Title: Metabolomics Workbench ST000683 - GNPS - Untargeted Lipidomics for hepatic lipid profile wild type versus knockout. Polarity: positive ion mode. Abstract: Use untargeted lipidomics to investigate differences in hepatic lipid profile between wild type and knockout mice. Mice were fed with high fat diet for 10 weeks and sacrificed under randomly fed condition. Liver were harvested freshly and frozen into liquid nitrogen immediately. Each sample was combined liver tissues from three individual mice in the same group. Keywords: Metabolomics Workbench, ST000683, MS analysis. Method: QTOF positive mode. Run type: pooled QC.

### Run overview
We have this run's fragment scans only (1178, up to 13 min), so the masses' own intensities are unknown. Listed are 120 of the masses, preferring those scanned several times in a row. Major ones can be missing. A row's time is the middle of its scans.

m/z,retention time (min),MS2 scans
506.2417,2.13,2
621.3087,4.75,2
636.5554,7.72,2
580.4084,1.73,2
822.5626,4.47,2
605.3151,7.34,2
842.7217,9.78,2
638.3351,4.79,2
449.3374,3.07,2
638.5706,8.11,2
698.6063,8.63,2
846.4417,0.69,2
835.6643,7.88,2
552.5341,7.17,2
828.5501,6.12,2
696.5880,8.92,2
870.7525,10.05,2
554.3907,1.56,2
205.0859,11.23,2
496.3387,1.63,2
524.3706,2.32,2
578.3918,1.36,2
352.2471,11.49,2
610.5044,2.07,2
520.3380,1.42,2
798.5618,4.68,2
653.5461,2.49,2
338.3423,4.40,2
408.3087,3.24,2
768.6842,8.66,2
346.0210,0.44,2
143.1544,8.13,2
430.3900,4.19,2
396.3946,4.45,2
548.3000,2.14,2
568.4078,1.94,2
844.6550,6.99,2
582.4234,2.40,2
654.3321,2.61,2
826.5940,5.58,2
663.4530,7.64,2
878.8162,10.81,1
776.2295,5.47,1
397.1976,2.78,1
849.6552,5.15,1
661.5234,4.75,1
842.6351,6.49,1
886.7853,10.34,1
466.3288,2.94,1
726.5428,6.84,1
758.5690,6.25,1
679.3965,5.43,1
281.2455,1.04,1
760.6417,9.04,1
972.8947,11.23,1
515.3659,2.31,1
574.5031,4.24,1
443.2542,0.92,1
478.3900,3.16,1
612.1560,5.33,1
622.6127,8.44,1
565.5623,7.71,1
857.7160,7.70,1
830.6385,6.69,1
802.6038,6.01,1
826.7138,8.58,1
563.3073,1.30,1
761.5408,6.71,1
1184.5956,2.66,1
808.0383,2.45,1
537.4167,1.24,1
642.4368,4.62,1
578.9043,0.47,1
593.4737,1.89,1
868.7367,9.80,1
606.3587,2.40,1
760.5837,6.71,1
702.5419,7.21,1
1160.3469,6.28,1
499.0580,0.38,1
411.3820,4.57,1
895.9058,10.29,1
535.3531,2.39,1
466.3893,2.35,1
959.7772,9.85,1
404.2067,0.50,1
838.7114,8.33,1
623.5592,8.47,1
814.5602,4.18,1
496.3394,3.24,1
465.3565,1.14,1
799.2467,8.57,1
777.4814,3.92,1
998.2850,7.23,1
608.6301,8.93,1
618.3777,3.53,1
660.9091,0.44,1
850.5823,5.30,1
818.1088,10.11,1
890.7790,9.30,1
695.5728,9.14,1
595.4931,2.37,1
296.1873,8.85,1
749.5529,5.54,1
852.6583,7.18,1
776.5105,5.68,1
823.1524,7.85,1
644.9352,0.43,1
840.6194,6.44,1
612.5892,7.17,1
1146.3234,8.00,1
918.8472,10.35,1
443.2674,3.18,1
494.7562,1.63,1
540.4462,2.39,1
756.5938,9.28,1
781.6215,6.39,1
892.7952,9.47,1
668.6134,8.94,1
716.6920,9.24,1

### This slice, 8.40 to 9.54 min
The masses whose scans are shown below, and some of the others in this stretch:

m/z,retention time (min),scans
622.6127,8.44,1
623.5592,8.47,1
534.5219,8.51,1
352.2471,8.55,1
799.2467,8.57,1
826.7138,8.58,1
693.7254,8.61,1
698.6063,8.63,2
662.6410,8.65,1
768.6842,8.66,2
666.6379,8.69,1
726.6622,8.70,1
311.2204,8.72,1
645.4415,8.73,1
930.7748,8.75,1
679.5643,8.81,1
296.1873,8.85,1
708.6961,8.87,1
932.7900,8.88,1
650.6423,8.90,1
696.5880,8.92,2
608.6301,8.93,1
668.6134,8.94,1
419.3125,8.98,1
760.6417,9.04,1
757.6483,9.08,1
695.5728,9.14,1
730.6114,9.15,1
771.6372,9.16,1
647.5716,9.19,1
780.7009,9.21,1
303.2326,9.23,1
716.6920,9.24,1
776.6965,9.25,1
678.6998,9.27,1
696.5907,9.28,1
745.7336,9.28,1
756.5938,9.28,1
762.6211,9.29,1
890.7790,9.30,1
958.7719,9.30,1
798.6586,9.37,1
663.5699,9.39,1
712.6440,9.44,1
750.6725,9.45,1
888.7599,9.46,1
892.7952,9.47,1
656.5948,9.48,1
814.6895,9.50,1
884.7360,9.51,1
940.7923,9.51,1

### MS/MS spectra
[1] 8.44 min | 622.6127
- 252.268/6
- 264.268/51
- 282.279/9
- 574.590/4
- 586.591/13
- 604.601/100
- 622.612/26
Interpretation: [M+H]+ of Cer 18:1;O2/22:0, C40H79NO3 (rule-based lipid annotation). Double-bond positions are not determined.
Peaks:
252.268 C17H34N+
264.268 C18H34N+
282.279 C18H36NO+
586.591 C40H76NO+ (loss of 2 H2O)
604.601 C40H78NO2+ (loss of H2O)
622.612 C40H80NO3+ precursor

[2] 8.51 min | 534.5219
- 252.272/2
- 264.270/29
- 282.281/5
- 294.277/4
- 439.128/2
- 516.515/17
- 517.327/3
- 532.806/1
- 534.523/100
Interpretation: Lipid: Cer 18:1;O2/17:0 (C35H69NO3, [M+H-H2O]+). Double-bond positions are not determined.
Peaks:
516.515 C35H66NO+ (loss of H2O)
534.523 C35H68NO2+ precursor

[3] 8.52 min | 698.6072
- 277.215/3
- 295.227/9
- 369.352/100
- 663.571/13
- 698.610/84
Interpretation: Likely formula C45H76O4 ([M+NH4]+, ion C45H80NO4+). Likely class: Steroids and steroid derivatives.
Peaks:
295.227 C18H31O3+
369.352 C27H45+
663.571 C45H75O3+ (loss of H2O + NH3)
698.610 C45H80NO4+ precursor

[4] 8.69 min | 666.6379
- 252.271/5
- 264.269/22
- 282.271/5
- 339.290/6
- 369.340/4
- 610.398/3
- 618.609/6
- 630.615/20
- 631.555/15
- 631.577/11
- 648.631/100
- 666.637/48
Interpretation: A weak lead: Cer 42:1;O3, C42H83NO4, [M+H]+. This spectrum alone may not be enough to confirm it.
Peaks:
264.269 C18H34N+
339.290 C21H39O3+
630.615 C42H80NO2+ (loss of 2 H2O)
648.631 C42H82NO3+ (loss of H2O)
666.637 C42H84NO4+ precursor

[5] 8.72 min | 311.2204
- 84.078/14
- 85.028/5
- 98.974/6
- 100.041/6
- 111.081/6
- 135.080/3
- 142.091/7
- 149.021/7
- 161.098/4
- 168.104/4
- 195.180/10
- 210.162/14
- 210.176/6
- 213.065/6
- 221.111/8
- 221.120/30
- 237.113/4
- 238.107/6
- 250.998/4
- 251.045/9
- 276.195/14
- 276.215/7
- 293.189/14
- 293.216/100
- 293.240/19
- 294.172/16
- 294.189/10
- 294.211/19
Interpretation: Ion formula probably C18H31O4+. This spectrum alone may not be enough to confirm it.

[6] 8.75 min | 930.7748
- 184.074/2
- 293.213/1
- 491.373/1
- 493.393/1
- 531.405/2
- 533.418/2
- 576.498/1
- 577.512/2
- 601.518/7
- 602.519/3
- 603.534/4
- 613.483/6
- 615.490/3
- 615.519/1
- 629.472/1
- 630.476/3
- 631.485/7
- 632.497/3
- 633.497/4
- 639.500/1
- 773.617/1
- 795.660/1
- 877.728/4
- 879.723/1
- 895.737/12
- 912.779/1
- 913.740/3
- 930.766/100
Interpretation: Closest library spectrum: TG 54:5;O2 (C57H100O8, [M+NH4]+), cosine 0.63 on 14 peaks; too weak to name it. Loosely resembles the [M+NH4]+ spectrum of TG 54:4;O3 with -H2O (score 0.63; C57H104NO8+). No confident formula. Precursor loses H2O + NH3 to 895.737.

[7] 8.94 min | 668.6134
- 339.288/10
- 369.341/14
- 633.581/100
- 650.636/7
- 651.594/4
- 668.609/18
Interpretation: Ion formula probably C41H82NO5+. This scan alone may not settle the call.
Peaks:
339.288 C21H39O3+
633.581 C41H77O4+ (loss of H2O + NH3)

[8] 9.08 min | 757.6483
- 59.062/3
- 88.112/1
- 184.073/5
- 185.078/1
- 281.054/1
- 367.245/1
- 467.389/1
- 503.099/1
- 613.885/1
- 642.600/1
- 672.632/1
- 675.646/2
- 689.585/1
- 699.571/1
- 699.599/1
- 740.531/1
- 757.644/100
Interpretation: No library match. No confident formula. Precursor loses C5H8 to 689.585. By mass alone: 88.112 C5H14N+.

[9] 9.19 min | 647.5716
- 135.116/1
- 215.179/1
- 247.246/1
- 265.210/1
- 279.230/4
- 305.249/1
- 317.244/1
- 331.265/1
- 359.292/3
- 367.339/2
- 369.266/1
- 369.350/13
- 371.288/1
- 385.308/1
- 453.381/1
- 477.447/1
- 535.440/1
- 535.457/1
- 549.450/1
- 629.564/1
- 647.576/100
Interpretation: Probably CE 18:3, C45H74O2, as [M+H]+.
Peaks:
135.116 C10H15+
215.179 C16H23+
305.249 C20H33O2+
331.265 C22H35O2+
359.292 C24H39O2+
369.350 C27H45+
385.308 C26H41O2+
477.447 C35H57+
629.564 C45H73O+ (loss of H2O)
647.576 C45H75O2+ precursor

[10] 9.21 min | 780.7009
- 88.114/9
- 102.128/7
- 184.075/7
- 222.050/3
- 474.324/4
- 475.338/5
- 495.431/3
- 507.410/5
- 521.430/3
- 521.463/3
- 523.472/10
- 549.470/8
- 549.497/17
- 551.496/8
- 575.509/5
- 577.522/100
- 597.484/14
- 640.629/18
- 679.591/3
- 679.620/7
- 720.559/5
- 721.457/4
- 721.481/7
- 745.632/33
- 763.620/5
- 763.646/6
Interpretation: Ion formula probably C48H94NO6+.
Peaks:
184.075 C12H10NO+
523.472 C33H63O4+
577.522 C37H69O4+
679.620 C43H83O5+

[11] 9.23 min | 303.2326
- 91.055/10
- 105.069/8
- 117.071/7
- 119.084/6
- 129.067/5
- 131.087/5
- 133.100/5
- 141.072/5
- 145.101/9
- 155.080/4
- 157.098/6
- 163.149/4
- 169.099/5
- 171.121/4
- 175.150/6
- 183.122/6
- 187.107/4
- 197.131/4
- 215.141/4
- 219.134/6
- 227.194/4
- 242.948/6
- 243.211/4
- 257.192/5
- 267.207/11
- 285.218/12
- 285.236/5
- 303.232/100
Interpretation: Composition C20H31O2+; not identified further.

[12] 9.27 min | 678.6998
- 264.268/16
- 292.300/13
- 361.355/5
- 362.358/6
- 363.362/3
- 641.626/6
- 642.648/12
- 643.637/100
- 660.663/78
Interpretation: Likely inorganic or metal-containing ion.

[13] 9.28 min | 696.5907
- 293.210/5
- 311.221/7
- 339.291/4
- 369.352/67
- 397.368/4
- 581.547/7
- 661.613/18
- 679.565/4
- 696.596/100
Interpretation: Likely formula C45H74O4 ([M+NH4]+, ion C45H78NO4+). Likely class: Steroids and steroid derivatives.
Peaks:
293.210 C18H29O3+
311.221 C18H31O4+
339.291 C21H39O3+
369.352 C27H45+
397.368 C25H49O3+
581.547 C37H73O4+
679.565 C45H75O4+ (loss of NH3)
696.596 C45H78NO4+ precursor

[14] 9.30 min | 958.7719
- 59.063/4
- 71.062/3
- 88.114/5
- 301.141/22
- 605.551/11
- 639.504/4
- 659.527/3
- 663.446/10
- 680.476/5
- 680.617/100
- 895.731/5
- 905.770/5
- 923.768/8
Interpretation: Ion formula probably C56H105NNaO9+. Another ion of the same compound would help confirm this.
Peaks:
301.141 C16H22NaO4+
663.446 C36H64NaO9+
895.731 C55H100NaO7+ (loss of CH5NO2)

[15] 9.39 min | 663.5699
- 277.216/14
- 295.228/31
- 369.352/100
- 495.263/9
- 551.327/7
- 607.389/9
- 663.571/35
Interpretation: Likely formula C45H74O3 ([M+H]+, ion C45H75O3+). Likely class: Steroids and steroid derivatives.
Peaks:
277.216 C18H29O2+
295.228 C18H31O3+
369.352 C27H45+
663.571 C45H75O3+ precursor
Possible structures for C45H74O3 [M+H]+ (probability):
CCCCCc1oc(CCCCCCC(=O)OC2CCC3(C)C(=CCC4C3CCC3(C)C(C(C)CCCC(C)C)CCC43)C2)c(C)c1C, p=0.14
not listed, p=0.86

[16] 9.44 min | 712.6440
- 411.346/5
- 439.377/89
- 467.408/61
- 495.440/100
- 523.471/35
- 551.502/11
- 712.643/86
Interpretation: Level 3: TG 40:0 | C43H82O6 | [M+NH4]+.
Peaks:
411.346 C25H47O4+
439.377 C27H51O4+
467.408 C29H55O4+
495.440 C31H59O4+
523.471 C33H63O4+
551.502 C35H67O4+
712.643 C43H86NO6+ precursor

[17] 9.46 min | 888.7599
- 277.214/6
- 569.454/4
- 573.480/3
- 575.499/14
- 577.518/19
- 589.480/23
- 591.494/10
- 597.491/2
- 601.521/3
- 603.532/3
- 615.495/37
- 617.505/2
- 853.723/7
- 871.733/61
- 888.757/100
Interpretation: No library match. No confident formula. Precursor loses NH3 to 871.733, H2O + NH3 to 853.723.

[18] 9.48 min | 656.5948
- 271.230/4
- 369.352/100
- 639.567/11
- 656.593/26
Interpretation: Likely formula C43H74O3 ([M+NH4]+, ion C43H78NO3+). Likely class: Steroids and steroid derivatives.
Peaks:
369.352 C27H45+
656.593 C43H78NO3+ precursor

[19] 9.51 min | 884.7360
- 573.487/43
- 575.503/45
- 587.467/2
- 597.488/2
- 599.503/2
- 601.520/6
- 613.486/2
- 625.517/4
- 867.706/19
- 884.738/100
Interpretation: Ion formula probably C55H98NO7+.
Peaks:
573.487 C37H65O4+
575.503 C37H67O4+
587.467 C37H63O5+
597.488 C39H65O4+
601.520 C39H69O4+
613.486 C39H65O5+
625.517 C41H69O4+
867.706 C55H95O7+ (loss of NH3)
884.738 C55H98NO7+ precursor

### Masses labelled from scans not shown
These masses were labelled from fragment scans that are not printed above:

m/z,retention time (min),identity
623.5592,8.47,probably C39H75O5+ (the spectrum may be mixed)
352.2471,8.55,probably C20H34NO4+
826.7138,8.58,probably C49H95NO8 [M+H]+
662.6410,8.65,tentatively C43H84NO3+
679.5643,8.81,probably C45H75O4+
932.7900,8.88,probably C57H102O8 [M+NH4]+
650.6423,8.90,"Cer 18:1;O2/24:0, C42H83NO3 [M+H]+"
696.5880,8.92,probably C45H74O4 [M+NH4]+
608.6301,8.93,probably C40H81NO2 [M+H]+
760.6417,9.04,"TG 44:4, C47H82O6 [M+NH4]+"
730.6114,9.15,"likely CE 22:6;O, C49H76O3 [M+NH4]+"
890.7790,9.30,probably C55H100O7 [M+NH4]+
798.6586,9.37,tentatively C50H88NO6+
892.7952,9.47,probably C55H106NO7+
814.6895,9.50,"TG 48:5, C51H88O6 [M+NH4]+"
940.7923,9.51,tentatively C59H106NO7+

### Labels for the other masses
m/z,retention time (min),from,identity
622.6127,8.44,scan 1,"Cer 18:1;O2/22:0, C40H79NO3 [M+H]+"
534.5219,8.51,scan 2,"Cer 18:1;O2/17:0, C35H69NO3 [M+H-H2O]+"
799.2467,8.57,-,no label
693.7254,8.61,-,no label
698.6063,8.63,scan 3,probably C45H76O4 [M+NH4]+
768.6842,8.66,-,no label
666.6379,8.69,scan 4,"tentatively Cer 42:1;O3, C42H83NO4 [M+H]+"
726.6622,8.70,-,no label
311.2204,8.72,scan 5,tentatively C18H31O4+
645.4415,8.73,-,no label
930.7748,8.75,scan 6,no label
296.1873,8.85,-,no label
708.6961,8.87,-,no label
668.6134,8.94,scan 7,tentatively C41H82NO5+
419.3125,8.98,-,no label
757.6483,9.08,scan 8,no label
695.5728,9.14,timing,probably [M+H-H2O]+ of the molecule that gives 730.6114 (likely CE 22:6;O)
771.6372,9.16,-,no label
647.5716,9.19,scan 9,"likely CE 18:3, C45H74O2 [M+H]+"
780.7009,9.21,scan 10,tentatively C48H94NO6+
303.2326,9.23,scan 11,probably C20H31O2+
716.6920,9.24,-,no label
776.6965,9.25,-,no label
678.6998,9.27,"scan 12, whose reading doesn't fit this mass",no label
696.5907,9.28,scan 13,probably C45H74O4 [M+NH4]+
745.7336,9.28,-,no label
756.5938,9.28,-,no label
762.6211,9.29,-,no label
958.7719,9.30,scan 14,tentatively C56H105NNaO9+
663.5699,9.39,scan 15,probably C45H74O3 [M+H]+
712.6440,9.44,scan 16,"TG 40:0, C43H82O6 [M+NH4]+"
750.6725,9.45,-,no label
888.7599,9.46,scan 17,no label
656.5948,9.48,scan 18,probably C43H74O3 [M+NH4]+
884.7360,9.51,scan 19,tentatively C55H98NO7+

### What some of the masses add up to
- At 9.15 min, 2 masses probably come from one molecule, likely CE 22:6;O (C49H76O3): 730.6114 [M+NH4]+ and 695.5728 [M+H-H2O]+.